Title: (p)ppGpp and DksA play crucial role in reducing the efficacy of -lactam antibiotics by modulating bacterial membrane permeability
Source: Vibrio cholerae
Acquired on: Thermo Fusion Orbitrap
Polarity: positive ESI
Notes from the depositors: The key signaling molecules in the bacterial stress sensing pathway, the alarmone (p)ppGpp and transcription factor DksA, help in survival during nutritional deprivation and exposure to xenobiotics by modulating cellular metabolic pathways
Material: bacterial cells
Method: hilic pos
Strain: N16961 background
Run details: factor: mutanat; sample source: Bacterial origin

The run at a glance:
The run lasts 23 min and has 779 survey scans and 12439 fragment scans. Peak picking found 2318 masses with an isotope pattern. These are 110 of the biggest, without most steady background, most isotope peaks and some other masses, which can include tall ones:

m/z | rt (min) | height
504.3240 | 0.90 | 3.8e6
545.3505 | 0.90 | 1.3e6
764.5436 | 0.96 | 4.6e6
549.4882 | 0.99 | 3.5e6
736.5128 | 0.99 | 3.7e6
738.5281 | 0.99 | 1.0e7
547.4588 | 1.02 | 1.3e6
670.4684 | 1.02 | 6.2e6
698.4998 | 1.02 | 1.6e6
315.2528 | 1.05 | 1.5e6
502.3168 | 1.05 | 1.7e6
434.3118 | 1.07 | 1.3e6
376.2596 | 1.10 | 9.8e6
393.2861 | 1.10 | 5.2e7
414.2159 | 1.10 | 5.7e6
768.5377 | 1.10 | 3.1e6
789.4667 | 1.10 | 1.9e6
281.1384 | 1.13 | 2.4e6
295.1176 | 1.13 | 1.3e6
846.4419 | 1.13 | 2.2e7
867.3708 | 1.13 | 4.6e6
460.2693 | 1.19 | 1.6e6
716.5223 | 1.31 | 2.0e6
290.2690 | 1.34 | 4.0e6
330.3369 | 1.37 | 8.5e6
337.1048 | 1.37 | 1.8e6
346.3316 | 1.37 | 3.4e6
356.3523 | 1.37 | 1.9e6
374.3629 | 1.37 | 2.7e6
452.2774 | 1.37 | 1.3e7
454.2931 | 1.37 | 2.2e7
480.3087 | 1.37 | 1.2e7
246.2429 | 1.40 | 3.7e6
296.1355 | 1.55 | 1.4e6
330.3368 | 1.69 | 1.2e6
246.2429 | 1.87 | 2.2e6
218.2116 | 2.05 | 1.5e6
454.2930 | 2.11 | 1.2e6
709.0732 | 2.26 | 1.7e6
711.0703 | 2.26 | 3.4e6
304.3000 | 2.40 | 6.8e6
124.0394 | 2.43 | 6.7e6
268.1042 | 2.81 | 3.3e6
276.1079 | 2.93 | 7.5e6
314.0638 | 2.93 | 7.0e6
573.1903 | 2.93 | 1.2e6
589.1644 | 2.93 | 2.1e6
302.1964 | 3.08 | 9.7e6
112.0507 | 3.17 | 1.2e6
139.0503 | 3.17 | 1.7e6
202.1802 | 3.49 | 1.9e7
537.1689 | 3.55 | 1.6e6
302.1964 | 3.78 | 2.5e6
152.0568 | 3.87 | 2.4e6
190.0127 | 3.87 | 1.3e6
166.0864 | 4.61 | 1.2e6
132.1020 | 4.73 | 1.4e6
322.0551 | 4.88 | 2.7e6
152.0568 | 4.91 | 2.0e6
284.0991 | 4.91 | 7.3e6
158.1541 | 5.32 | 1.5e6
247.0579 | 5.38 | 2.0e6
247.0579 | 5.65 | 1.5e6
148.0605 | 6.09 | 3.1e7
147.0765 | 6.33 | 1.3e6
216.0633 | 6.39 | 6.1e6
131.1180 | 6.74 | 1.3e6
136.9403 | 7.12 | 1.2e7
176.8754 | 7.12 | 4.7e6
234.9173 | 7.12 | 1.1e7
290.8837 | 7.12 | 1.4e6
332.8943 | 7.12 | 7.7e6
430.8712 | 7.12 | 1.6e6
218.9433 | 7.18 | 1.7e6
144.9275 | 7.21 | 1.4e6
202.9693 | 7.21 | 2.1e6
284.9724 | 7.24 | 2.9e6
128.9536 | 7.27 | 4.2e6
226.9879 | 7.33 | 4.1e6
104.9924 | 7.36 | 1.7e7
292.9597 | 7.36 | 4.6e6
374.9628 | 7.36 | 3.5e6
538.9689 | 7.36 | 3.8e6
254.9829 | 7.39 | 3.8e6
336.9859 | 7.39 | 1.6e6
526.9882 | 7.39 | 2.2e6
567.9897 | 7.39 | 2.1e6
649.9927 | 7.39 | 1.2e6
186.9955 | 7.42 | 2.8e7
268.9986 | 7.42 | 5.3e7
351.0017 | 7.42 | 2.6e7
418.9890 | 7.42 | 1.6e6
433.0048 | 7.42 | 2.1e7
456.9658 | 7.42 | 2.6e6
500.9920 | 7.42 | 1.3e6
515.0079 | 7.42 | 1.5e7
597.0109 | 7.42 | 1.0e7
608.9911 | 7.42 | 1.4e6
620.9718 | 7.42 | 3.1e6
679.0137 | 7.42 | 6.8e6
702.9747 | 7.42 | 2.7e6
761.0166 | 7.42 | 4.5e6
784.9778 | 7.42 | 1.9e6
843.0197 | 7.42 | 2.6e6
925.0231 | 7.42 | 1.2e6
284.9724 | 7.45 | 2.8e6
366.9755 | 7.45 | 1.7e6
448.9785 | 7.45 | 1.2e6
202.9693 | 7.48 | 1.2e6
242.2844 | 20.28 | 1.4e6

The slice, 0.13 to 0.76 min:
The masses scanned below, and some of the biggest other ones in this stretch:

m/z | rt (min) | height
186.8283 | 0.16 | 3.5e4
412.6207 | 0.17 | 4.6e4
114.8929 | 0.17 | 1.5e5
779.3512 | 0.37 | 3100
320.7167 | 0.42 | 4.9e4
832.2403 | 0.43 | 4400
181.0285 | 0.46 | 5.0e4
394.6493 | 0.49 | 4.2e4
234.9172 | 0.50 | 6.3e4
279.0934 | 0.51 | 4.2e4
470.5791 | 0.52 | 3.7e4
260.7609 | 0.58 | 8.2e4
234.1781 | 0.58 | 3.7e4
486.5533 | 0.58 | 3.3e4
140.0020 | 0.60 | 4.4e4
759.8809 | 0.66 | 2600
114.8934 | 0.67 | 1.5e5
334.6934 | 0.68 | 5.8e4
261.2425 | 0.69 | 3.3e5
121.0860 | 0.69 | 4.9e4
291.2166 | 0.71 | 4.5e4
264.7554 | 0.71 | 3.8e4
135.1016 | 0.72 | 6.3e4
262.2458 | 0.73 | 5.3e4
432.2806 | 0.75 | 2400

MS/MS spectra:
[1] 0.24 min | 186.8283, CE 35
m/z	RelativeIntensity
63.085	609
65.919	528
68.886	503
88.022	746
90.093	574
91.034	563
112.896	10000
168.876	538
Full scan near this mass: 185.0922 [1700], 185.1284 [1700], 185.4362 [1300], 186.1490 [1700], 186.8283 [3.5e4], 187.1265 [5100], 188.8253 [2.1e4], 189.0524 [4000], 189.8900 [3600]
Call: Reads as inorganic or metal-containing ion. This scan alone may not settle the call.

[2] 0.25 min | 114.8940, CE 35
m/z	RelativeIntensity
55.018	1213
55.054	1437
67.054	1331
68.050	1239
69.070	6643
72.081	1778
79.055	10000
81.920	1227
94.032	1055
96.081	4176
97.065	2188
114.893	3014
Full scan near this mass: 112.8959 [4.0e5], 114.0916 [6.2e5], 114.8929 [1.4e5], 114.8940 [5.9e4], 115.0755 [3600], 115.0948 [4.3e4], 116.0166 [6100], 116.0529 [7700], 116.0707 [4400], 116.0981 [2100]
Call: Unknown.

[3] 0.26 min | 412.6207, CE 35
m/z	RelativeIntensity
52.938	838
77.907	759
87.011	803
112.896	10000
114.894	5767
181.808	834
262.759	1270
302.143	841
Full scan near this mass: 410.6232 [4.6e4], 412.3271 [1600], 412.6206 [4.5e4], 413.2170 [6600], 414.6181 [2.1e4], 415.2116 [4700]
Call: Reads as inorganic or metal-containing ion. This scan alone may not settle the call.

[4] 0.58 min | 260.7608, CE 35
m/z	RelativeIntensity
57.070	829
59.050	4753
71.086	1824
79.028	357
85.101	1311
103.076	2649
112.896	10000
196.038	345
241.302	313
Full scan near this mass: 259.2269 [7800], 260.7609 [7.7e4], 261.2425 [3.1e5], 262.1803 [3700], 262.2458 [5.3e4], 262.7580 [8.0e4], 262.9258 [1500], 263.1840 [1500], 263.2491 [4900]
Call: No confident match or formula. The spectrum may be mixed.

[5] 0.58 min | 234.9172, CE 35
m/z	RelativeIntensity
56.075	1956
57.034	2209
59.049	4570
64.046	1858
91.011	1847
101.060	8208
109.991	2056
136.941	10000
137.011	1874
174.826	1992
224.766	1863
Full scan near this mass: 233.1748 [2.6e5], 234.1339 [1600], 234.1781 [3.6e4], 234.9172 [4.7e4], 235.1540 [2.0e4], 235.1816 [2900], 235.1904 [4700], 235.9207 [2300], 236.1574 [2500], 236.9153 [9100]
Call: Precursor loses H3PO4 to 136.941. The spectrum may be mixed.

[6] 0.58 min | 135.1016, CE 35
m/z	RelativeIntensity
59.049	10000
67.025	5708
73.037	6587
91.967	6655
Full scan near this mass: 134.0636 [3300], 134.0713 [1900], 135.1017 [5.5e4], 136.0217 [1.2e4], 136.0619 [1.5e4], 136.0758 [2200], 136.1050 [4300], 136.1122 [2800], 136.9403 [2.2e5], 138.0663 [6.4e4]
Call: C6H15O3+; most likely C6H14O3 as [M+H]+. No structure assigned. Much of the strong signal is not assigned to this ion.

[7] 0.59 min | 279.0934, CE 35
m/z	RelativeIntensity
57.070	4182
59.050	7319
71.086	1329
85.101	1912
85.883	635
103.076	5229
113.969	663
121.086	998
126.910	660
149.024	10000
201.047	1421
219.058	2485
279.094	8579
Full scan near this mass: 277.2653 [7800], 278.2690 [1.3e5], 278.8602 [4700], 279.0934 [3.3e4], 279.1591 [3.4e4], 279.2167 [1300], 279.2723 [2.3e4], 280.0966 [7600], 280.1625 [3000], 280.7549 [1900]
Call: Best ion formula, uncertain: C18H16OP+. The spectrum may be mixed.

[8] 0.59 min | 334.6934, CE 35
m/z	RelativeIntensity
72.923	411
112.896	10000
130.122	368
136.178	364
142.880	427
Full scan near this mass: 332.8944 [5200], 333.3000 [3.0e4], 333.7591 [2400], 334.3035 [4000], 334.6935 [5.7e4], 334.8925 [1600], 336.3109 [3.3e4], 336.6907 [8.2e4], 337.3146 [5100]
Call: Reads as inorganic or metal-containing ion.

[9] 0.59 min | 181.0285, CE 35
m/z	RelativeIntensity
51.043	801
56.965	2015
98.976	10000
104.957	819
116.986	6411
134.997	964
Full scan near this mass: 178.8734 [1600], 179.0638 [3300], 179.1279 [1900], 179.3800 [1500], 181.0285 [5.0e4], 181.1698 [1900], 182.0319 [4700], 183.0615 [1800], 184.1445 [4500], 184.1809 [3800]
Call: Reads as inorganic or metal-containing ion.

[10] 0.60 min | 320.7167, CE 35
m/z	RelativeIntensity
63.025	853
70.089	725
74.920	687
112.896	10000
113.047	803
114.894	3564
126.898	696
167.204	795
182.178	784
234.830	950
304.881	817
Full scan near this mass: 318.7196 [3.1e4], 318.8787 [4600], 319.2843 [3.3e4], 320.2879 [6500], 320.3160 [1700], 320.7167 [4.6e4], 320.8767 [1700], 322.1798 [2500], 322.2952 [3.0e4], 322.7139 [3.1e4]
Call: Reads as inorganic or metal-containing ion. This scan alone may not settle the call.

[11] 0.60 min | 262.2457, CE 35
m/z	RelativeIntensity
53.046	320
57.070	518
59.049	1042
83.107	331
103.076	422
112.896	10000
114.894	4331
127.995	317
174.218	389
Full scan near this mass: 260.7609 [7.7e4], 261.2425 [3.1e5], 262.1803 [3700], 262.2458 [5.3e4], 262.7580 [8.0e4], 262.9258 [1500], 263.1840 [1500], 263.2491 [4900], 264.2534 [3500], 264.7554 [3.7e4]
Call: Composition C15H33O3+; not identified further. What was isolated is the M+1 isotope of that ion. The spectrum may be mixed.

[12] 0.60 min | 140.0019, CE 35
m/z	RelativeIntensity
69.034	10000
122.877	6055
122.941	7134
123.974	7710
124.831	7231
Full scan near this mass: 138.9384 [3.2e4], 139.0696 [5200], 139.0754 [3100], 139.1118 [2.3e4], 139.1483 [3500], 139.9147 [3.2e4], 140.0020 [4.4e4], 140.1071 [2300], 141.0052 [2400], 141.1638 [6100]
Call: Reads as inorganic or metal-containing ion.

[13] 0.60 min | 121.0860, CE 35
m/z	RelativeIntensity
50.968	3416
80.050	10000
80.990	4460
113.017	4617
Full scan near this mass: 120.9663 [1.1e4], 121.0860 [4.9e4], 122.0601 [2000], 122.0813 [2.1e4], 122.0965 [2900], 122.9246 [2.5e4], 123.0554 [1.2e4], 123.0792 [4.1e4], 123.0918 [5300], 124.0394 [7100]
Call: Best ion formula, uncertain: C5H13O3+. Much of the strong signal is not assigned to this ion.

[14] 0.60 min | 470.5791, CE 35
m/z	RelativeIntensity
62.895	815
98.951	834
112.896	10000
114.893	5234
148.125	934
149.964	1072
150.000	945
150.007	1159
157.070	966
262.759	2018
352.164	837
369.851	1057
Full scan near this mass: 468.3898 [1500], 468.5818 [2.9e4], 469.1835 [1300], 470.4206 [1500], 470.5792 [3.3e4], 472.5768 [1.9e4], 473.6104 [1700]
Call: Reads as inorganic or metal-containing ion.

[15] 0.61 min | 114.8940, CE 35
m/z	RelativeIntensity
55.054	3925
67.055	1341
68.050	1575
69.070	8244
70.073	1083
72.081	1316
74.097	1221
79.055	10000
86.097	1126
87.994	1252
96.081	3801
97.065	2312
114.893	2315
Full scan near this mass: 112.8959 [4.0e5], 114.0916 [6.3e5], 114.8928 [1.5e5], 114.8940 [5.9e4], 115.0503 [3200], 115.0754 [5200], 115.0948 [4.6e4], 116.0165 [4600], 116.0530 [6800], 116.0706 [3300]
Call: Unassigned.

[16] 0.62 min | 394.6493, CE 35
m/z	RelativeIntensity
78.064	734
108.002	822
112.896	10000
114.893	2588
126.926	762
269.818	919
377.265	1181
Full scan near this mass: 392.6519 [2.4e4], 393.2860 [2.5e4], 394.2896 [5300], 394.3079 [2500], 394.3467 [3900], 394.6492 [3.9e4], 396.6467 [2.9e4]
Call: Reads as inorganic or metal-containing ion. This scan alone may not settle the call.

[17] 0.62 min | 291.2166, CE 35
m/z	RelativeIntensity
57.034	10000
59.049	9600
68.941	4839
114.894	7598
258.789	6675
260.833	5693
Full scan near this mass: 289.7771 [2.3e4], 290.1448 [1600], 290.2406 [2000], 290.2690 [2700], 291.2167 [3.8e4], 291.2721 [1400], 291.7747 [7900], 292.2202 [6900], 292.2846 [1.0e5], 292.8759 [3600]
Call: Best ion formula, uncertain: C15H31O5+. Much of the strong signal is not assigned to this ion.

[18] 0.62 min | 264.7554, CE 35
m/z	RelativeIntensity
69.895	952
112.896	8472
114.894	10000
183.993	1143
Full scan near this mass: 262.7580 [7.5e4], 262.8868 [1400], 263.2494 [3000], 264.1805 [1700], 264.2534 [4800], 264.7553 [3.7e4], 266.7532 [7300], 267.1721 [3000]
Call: Reads as inorganic or metal-containing ion.

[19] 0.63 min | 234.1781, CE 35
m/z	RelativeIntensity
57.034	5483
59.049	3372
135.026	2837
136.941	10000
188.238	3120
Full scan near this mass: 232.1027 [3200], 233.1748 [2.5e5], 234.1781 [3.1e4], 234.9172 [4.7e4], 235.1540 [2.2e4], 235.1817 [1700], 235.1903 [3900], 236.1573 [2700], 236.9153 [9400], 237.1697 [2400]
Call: Composition C12H25O4+; not identified further. What was isolated is the M+1 isotope of that ion. The spectrum may be mixed.

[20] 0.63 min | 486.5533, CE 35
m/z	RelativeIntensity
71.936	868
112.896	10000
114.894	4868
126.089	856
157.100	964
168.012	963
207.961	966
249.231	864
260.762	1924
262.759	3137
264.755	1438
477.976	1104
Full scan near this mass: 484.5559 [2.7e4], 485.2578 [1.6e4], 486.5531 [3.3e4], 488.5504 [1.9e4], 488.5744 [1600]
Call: Reads as inorganic or metal-containing ion.

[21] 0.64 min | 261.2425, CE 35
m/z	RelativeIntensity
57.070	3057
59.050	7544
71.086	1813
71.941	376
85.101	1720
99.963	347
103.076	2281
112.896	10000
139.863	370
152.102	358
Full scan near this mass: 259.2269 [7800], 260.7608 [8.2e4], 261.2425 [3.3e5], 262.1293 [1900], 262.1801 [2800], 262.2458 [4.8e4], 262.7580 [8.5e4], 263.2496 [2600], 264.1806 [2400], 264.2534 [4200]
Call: C15H33O3+; most likely C15H32O3 as [M+H]+. No structure assigned. Likely class: Organooxygen compounds.
Peak formulas, by exact mass: 57.070 C4H9+; 59.050 C3H7O+; 71.086 C5H11+; 85.101 C6H13+; 103.076 C5H11O2+
Possible structures for C15H32O3 [M+H]+ (probability): 1-[2-(2-methoxyethoxy)ethoxy]decane, CCCCCCCCCCOCCOCCOC: 0.45; not listed: 0.55

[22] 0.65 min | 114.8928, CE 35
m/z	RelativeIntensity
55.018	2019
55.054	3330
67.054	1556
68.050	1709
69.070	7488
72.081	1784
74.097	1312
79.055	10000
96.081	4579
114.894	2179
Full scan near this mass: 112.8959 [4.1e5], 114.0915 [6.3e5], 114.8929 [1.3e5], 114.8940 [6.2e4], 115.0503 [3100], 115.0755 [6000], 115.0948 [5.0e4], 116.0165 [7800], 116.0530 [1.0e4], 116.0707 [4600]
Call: Unknown.

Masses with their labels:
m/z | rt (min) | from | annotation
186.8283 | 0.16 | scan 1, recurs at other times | probably an inorganic or metal-containing ion (perhaps background, or a peak's tail)
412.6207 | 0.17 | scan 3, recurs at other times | probably an inorganic or metal-containing ion (perhaps background, or a peak's tail)
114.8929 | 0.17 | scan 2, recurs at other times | unknown (perhaps background, or a peak's tail)
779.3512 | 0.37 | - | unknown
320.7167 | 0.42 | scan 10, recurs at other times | probably an inorganic or metal-containing ion (perhaps background, or a peak's tail)
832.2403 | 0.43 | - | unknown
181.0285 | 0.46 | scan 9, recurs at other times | probably an inorganic or metal-containing ion (perhaps background, or a peak's tail)
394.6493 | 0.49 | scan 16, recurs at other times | probably an inorganic or metal-containing ion (perhaps background, or a peak's tail)
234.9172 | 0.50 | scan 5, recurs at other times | unknown (perhaps background, or a peak's tail)
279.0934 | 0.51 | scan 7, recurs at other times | tentatively C18H16OP+ (the spectrum may be mixed) (perhaps background, or a peak's tail)
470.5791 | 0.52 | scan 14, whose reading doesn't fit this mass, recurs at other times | unknown (perhaps background, or a peak's tail)
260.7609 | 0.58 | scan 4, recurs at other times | unknown (perhaps background, or a peak's tail)
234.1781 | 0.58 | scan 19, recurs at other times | perhaps an isotope peak of C12H25O4+ (perhaps background, or a peak's tail)
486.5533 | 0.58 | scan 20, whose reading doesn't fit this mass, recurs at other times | unknown (perhaps background, or a peak's tail)
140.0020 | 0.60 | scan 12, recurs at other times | probably an inorganic or metal-containing ion (perhaps background, or a peak's tail)
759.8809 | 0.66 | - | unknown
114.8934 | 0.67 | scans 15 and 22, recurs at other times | unknown (perhaps background, or a peak's tail)
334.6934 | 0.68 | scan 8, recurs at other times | probably an inorganic or metal-containing ion (perhaps background, or a peak's tail)
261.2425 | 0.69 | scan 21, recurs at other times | probably C15H32O3 [M+H]+ (perhaps background, or a peak's tail)
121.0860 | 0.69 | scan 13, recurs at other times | tentatively C5H13O3+ (the spectrum may be mixed) (perhaps background, or a peak's tail)
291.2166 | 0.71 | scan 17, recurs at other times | tentatively C15H31O5+ (the spectrum may be mixed) (perhaps background, or a peak's tail)
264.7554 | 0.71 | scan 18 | probably an inorganic or metal-containing ion
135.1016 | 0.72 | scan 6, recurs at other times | probably C6H14O3 [M+H]+ (the spectrum may be mixed) (perhaps background, or a peak's tail)
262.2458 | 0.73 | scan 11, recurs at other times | perhaps an isotope peak of C15H33O3+ (perhaps background, or a peak's tail)
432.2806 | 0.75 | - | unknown